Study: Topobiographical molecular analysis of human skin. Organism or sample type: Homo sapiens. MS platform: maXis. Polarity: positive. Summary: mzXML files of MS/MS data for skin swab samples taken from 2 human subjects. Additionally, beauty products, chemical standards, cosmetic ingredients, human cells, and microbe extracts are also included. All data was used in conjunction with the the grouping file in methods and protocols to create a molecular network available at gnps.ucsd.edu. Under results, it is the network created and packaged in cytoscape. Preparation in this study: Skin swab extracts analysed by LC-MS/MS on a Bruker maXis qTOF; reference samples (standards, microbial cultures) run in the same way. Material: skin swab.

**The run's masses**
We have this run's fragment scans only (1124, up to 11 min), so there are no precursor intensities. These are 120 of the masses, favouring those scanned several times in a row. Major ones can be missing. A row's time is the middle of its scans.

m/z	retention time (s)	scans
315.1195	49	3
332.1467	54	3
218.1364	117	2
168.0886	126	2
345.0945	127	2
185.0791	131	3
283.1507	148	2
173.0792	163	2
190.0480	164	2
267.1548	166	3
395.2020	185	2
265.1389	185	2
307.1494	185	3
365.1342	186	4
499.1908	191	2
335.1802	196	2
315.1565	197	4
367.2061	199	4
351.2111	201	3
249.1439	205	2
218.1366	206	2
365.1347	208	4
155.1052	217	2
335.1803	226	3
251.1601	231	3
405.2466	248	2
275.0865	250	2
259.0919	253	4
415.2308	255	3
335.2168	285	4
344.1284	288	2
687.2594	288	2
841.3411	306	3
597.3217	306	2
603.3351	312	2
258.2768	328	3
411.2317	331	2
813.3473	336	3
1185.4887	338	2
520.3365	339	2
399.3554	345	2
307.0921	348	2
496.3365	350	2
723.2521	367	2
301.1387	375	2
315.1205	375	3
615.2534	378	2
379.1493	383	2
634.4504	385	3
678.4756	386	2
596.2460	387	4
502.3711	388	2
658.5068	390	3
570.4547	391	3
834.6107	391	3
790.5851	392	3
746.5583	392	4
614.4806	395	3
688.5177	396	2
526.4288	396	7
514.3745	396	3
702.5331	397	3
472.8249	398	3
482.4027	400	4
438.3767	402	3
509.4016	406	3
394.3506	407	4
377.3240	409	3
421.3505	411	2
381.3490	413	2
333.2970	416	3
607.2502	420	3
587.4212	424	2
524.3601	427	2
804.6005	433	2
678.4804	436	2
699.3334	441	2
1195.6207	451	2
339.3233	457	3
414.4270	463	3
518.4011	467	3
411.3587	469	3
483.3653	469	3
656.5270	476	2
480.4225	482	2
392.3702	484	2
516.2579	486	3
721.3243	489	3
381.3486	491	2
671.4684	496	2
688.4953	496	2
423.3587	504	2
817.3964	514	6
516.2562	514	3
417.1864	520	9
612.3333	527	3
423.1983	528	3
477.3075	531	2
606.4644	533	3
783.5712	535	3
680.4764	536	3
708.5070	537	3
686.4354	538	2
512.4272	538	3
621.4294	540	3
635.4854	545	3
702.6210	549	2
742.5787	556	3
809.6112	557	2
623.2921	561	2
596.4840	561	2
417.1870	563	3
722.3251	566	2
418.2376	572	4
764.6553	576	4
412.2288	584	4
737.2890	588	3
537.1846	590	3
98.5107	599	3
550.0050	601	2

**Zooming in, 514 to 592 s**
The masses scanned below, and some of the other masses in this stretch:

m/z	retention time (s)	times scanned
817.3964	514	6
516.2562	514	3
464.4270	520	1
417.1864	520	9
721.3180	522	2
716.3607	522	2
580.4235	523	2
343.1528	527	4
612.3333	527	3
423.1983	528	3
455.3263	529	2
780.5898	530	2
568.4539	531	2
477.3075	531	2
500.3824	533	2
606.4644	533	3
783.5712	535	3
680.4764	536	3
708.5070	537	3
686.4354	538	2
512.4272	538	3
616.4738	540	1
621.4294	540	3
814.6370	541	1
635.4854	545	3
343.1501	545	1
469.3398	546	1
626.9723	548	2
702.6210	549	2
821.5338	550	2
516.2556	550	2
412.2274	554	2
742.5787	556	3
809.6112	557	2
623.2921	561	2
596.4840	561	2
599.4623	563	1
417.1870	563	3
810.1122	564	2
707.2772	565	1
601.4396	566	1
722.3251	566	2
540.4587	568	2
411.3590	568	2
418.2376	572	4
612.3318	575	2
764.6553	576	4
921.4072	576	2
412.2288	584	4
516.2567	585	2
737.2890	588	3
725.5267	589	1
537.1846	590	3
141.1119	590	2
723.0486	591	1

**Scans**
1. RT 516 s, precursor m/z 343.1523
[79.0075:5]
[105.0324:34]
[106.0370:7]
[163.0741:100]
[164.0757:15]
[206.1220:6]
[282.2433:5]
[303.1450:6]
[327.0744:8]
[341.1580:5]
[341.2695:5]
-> Tentatively Di(propylene glycol) dibenzoate, CC(COCC(C)OC(=O)c1ccccc1)OC(=O)c1ccccc1 (C20H22O5, [M+H]+). A better scan would help confirm this.
Annotated peaks: 163.0741 C10H11O2+; 105.0324 C7H5O+
Chance of each structure for C20H22O5 [M+H]+: 52% Di(propylene glycol) dibenzoate, CC(COCC(C)OC(=O)c1ccccc1)OC(=O)c1ccccc1; 9% 3-(3-benzoyloxypropoxy)propyl benzoate, O=C(OCCCOCCCOC(=O)c1ccccc1)c1ccccc1; 7% 2-(2-benzoyloxypropoxy)propyl benzoate, CC(COC(=O)c1ccccc1)OCC(C)OC(=O)c1ccccc1; 32% none of these

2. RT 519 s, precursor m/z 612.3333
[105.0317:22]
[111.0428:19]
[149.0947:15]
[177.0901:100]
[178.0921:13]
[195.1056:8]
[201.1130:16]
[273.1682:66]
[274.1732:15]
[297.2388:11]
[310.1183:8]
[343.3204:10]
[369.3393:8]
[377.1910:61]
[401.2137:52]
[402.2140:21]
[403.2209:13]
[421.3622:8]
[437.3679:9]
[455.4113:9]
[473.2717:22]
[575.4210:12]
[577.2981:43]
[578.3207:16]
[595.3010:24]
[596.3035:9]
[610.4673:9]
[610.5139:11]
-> Best ion formula, uncertain: C31H50NO11+. A better scan would help confirm this.
Annotated peaks: 595.3010 C31H47O11+ loss of NH3; 577.2981 C31H45O10+ loss of H2O + NH3; 473.2717 C24H41O9+; 402.2140 C19H32NO8+; 401.2137 C20H33O8+; 377.1910 C21H29O6+; 343.3204 C21H43O3+; 297.2388 C18H33O3+; 273.1682 C14H25O5+; 177.0901 C11H13O2+; 149.0947 C10H13O+; 111.0428 C6H7O2+; 105.0317 C7H5O+

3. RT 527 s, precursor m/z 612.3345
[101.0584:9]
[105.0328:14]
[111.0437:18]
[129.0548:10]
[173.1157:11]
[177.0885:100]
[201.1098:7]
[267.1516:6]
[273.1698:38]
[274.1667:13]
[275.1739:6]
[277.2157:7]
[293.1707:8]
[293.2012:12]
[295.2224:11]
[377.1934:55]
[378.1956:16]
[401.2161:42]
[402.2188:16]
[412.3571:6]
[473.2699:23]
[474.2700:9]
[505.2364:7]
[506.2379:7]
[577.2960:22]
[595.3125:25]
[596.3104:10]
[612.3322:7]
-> Ion C31H50NO11+, likely [M+NH4]+ of C31H46O11; structure open.
Annotated peaks: 612.3322 C31H50NO11+ (precursor); 595.3125 C31H47O11+ loss of NH3; 577.2960 C31H45O10+ loss of H2O + NH3; 474.2700 C23H40NO9+; 473.2699 C24H41O9+; 412.3571 C28H46NO+; 401.2161 C20H33O8+; 377.1934 C21H29O6+; 295.2224 C18H31O3+; 293.1707 C17H25O4+; 277.2157 C18H29O2+; 273.1698 C14H25O5+; 201.1098 C10H17O4+; 177.0885 C11H13O2+; 173.1157 C9H17O3+; 129.0548 C6H9O3+; 111.0437 C6H7O2+; 105.0328 C7H5O+; 101.0584 C5H9O2+

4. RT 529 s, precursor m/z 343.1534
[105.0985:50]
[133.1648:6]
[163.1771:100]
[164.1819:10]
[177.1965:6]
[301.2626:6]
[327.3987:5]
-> Ion formula C20H23O5+; adduct and structure open. A better scan would help confirm this. Some main peaks are unassigned, so the spectrum may be mixed.

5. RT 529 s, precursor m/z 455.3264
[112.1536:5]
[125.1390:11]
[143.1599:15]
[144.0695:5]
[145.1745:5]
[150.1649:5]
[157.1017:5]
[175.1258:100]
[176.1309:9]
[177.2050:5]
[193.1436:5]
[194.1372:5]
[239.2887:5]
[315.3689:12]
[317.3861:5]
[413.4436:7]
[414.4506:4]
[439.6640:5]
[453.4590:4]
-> Best ion formula, uncertain: C26H48O4P+. A better scan would help confirm this.

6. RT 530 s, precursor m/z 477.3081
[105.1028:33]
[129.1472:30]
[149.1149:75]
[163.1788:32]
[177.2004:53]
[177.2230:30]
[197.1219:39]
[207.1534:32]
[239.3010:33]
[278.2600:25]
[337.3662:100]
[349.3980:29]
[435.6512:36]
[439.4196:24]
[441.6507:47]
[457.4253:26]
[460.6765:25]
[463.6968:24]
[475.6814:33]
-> Best ion formula, uncertain: C26H47NaO4P+. A better scan would help confirm this. Some main peaks are unassigned, so the spectrum may be mixed.

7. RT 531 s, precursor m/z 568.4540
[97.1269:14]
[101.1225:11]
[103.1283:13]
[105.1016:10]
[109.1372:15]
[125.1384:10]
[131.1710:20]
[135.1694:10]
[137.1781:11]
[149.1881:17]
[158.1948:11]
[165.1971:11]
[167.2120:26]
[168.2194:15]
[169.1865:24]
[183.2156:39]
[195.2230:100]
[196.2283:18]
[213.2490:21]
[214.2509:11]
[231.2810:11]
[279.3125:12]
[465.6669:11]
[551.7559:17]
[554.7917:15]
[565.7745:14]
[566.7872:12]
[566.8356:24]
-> Best ion formula, uncertain: C33H62NO6+. A better scan would help confirm this. Some main peaks are unassigned, so the spectrum may be mixed.

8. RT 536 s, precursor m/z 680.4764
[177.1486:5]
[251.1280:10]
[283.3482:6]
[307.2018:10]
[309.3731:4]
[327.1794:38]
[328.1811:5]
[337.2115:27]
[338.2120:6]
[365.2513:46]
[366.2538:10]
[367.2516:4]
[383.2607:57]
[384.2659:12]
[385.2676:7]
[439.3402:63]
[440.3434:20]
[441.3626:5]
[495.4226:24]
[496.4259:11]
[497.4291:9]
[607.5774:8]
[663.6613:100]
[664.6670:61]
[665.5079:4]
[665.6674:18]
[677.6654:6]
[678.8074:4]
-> Best ion formula, uncertain: C42H67NO4P+. A better scan would help confirm this.

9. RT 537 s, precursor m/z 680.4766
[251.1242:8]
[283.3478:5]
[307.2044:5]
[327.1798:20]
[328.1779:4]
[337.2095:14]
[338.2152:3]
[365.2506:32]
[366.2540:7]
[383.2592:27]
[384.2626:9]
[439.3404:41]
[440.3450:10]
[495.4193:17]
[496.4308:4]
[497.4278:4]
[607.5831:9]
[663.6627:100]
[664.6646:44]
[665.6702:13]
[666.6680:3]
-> Best ion formula, uncertain: C42H67NO4P+. A better scan would help confirm this. Some main peaks are unassigned, so the spectrum may be mixed.

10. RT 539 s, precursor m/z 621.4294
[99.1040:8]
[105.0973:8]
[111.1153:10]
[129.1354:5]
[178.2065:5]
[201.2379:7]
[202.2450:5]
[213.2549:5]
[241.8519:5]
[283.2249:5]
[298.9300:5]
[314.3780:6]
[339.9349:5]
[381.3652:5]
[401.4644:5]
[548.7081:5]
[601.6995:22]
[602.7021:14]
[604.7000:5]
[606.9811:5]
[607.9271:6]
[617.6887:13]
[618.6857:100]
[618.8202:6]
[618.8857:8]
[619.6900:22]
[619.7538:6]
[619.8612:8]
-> Ion formula C34H62NaO8+; adduct and structure open. This ion alone may not settle the call. Some main peaks are unassigned, so the spectrum may be mixed.

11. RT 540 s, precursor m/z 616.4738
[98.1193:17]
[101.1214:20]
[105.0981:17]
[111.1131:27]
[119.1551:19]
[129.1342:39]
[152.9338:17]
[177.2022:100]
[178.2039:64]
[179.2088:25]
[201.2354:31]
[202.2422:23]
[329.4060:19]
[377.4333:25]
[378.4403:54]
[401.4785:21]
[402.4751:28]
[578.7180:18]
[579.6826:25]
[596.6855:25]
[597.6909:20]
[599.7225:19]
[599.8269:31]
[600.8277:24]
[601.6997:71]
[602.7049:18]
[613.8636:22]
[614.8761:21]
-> Ion formula C34H66NO8+; adduct and structure open. A better scan would help confirm this. Some main peaks are unassigned, so the spectrum may be mixed.

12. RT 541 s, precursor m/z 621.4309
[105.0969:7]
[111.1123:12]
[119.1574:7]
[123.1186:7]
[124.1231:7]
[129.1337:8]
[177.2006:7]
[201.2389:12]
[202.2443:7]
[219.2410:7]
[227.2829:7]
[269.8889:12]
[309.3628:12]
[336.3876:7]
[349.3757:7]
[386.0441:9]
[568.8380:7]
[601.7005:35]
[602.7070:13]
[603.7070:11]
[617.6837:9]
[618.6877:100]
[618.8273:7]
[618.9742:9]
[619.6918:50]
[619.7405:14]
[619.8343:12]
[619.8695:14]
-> Ion formula C34H62NaO8+; adduct and structure open. This ion alone may not settle the call. Some main peaks are unassigned, so the spectrum may be mixed.

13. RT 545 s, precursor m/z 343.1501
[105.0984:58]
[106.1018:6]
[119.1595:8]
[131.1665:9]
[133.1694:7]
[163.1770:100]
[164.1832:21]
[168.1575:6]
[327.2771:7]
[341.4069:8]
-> Best ion formula, uncertain: C20H23O5+. A better scan would help confirm this. Some main peaks are unassigned, so the spectrum may be mixed.

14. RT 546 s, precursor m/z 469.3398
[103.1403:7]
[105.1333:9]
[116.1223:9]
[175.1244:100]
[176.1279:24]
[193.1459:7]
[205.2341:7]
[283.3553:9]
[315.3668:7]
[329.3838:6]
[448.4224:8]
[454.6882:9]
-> Ion C27H50O4P+, likely [M+H]+ of C27H49O4P; structure open. A better scan would help confirm this.
Chance of each structure for C27H49O4P [M+H]+: 9% CC(C)CCCCCCCCOP(=O)(OCCCCCCCC(C)C)Oc1ccccc1 (in silico); 4% CCCCCCCCCCCOP(=O)(OCCCCCCCCCC)Oc1ccccc1 (in silico); 87% none of these

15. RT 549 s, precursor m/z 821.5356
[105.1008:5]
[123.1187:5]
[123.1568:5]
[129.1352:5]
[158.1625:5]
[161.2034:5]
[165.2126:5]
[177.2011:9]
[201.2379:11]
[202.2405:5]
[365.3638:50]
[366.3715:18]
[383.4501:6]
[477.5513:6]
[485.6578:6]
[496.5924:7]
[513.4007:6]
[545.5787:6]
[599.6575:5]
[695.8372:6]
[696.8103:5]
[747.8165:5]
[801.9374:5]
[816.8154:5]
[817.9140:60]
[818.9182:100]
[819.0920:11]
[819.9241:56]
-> Best ion formula, uncertain: C44H78NaO12+. This ion alone may not settle the call. Some main peaks are unassigned, so the spectrum may be mixed.

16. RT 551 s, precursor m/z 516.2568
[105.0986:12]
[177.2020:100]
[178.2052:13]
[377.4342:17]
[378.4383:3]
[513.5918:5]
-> Best ion formula, uncertain: C28H38NO8+. A better scan would help confirm this. Some main peaks are unassigned, so the spectrum may be mixed.

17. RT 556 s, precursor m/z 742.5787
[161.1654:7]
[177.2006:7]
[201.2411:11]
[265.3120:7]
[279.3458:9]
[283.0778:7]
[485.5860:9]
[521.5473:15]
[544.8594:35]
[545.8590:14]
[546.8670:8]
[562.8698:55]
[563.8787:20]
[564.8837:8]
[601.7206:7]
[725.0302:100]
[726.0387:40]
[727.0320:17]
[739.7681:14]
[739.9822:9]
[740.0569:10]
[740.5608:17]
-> Best ion formula, uncertain: C42H80NO9+. A better scan would help confirm this. Some main peaks are unassigned, so the spectrum may be mixed.

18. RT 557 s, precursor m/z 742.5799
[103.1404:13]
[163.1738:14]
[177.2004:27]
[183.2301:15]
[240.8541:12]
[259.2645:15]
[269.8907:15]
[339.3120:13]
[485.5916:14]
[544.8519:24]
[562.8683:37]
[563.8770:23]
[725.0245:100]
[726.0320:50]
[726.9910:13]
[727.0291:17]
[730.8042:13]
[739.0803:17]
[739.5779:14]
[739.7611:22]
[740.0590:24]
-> Best ion formula, uncertain: C42H80NO9+. A better scan would help confirm this. Some main peaks are unassigned, so the spectrum may be mixed.

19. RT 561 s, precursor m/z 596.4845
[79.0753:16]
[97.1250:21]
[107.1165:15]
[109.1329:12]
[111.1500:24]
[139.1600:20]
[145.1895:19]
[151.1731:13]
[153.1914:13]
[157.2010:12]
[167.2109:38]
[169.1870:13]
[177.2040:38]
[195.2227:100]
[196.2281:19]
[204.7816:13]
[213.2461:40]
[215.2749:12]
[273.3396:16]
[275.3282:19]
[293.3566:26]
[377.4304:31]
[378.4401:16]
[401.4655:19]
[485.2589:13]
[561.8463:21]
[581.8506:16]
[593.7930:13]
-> Ion formula C35H66NO6+; adduct and structure open. A better scan would help confirm this. Some main peaks are unassigned, so the spectrum may be mixed.

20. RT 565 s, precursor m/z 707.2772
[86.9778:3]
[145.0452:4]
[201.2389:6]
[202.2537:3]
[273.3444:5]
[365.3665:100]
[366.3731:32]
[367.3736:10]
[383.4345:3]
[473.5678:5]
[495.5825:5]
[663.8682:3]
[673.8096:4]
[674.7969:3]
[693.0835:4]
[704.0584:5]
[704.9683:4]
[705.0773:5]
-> Best ion formula, uncertain: C40H44NaO10+. This ion alone may not settle the call. Some main peaks are unassigned, so the spectrum may be mixed.

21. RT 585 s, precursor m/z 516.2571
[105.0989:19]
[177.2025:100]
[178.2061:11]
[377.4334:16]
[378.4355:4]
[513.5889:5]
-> Best ion formula, uncertain: C28H38NO8+. A better scan would help confirm this. Some main peaks are unassigned, so the spectrum may be mixed.

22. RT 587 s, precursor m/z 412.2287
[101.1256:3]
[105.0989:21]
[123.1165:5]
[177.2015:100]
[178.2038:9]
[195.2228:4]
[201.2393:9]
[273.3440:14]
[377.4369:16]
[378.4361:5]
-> Best ion formula, uncertain: C21H34NO7+. A better scan would help confirm this. Some main peaks are unassigned, so the spectrum may be mixed.

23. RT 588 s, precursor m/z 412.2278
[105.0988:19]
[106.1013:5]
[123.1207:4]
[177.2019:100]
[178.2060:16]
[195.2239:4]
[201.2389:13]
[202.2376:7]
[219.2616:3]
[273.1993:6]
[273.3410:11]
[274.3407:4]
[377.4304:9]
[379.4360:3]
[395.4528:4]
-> Best ion formula, uncertain: C21H34NO7+. A better scan would help confirm this. Some main peaks are unassigned, so the spectrum may be mixed.

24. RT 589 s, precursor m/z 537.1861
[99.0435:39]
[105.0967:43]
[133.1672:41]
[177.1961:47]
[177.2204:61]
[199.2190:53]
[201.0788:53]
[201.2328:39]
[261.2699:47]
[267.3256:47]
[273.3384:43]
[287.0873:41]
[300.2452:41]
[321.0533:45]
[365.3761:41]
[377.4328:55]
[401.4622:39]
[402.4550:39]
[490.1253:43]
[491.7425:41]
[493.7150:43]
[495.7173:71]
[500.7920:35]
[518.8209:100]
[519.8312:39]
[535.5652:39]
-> Best ion formula, uncertain: C28H34KO8+. This ion alone may not settle the call.

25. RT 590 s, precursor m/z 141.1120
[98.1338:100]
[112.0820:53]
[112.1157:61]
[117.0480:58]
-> Best ion formula, uncertain: C6H13N4+. Some main peaks are unassigned, so the spectrum may be mixed.

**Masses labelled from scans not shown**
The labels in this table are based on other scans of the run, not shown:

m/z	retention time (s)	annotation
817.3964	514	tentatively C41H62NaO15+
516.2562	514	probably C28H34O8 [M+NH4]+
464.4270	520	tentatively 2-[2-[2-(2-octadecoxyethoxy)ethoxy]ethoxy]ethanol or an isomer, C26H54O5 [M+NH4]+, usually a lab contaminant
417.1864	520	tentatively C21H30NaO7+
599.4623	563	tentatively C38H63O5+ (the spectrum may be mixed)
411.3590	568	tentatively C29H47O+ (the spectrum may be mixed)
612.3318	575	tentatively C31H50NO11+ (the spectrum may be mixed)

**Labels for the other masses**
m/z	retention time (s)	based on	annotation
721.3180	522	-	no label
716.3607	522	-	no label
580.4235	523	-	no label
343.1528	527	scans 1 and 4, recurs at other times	tentatively Di(propylene glycol) dibenzoate, C20H22O5 [M+H]+, usually a lab contaminant (perhaps background, or a peak's tail)
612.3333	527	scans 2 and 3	probably C31H46O11 [M+NH4]+
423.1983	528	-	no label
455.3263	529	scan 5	tentatively C26H48O4P+
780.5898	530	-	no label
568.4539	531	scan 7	tentatively C33H62NO6+ (the spectrum may be mixed)
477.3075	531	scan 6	tentatively C26H47NaO4P+ (the spectrum may be mixed)
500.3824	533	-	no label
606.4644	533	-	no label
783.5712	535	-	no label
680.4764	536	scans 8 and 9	tentatively C42H67NO4P+
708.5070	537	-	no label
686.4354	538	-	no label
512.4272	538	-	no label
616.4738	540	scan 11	probably C34H66NO8+ (the spectrum may be mixed)
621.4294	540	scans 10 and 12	probably C34H62NaO8+ (the spectrum may be mixed)
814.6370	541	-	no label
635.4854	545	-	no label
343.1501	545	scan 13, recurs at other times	tentatively C20H23O5+ (the spectrum may be mixed) (perhaps background, or a peak's tail)
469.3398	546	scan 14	probably C27H49O4P [M+H]+
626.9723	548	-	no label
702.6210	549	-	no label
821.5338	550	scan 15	tentatively C44H78NaO12+ (the spectrum may be mixed)
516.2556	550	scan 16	tentatively C28H38NO8+ (the spectrum may be mixed)
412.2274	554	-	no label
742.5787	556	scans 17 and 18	tentatively C42H80NO9+ (the spectrum may be mixed)
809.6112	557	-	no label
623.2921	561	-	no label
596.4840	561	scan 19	probably C35H66NO6+ (the spectrum may be mixed)
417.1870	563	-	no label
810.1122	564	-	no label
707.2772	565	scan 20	tentatively C40H44NaO10+ (the spectrum may be mixed)
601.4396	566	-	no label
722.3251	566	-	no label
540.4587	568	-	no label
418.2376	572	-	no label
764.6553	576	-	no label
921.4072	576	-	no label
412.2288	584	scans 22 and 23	tentatively C21H34NO7+ (the spectrum may be mixed)
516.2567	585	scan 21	tentatively C28H38NO8+ (the spectrum may be mixed)
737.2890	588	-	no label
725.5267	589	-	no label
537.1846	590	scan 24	tentatively C28H34KO8+
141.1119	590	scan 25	tentatively C6H13N4+ (the spectrum may be mixed)
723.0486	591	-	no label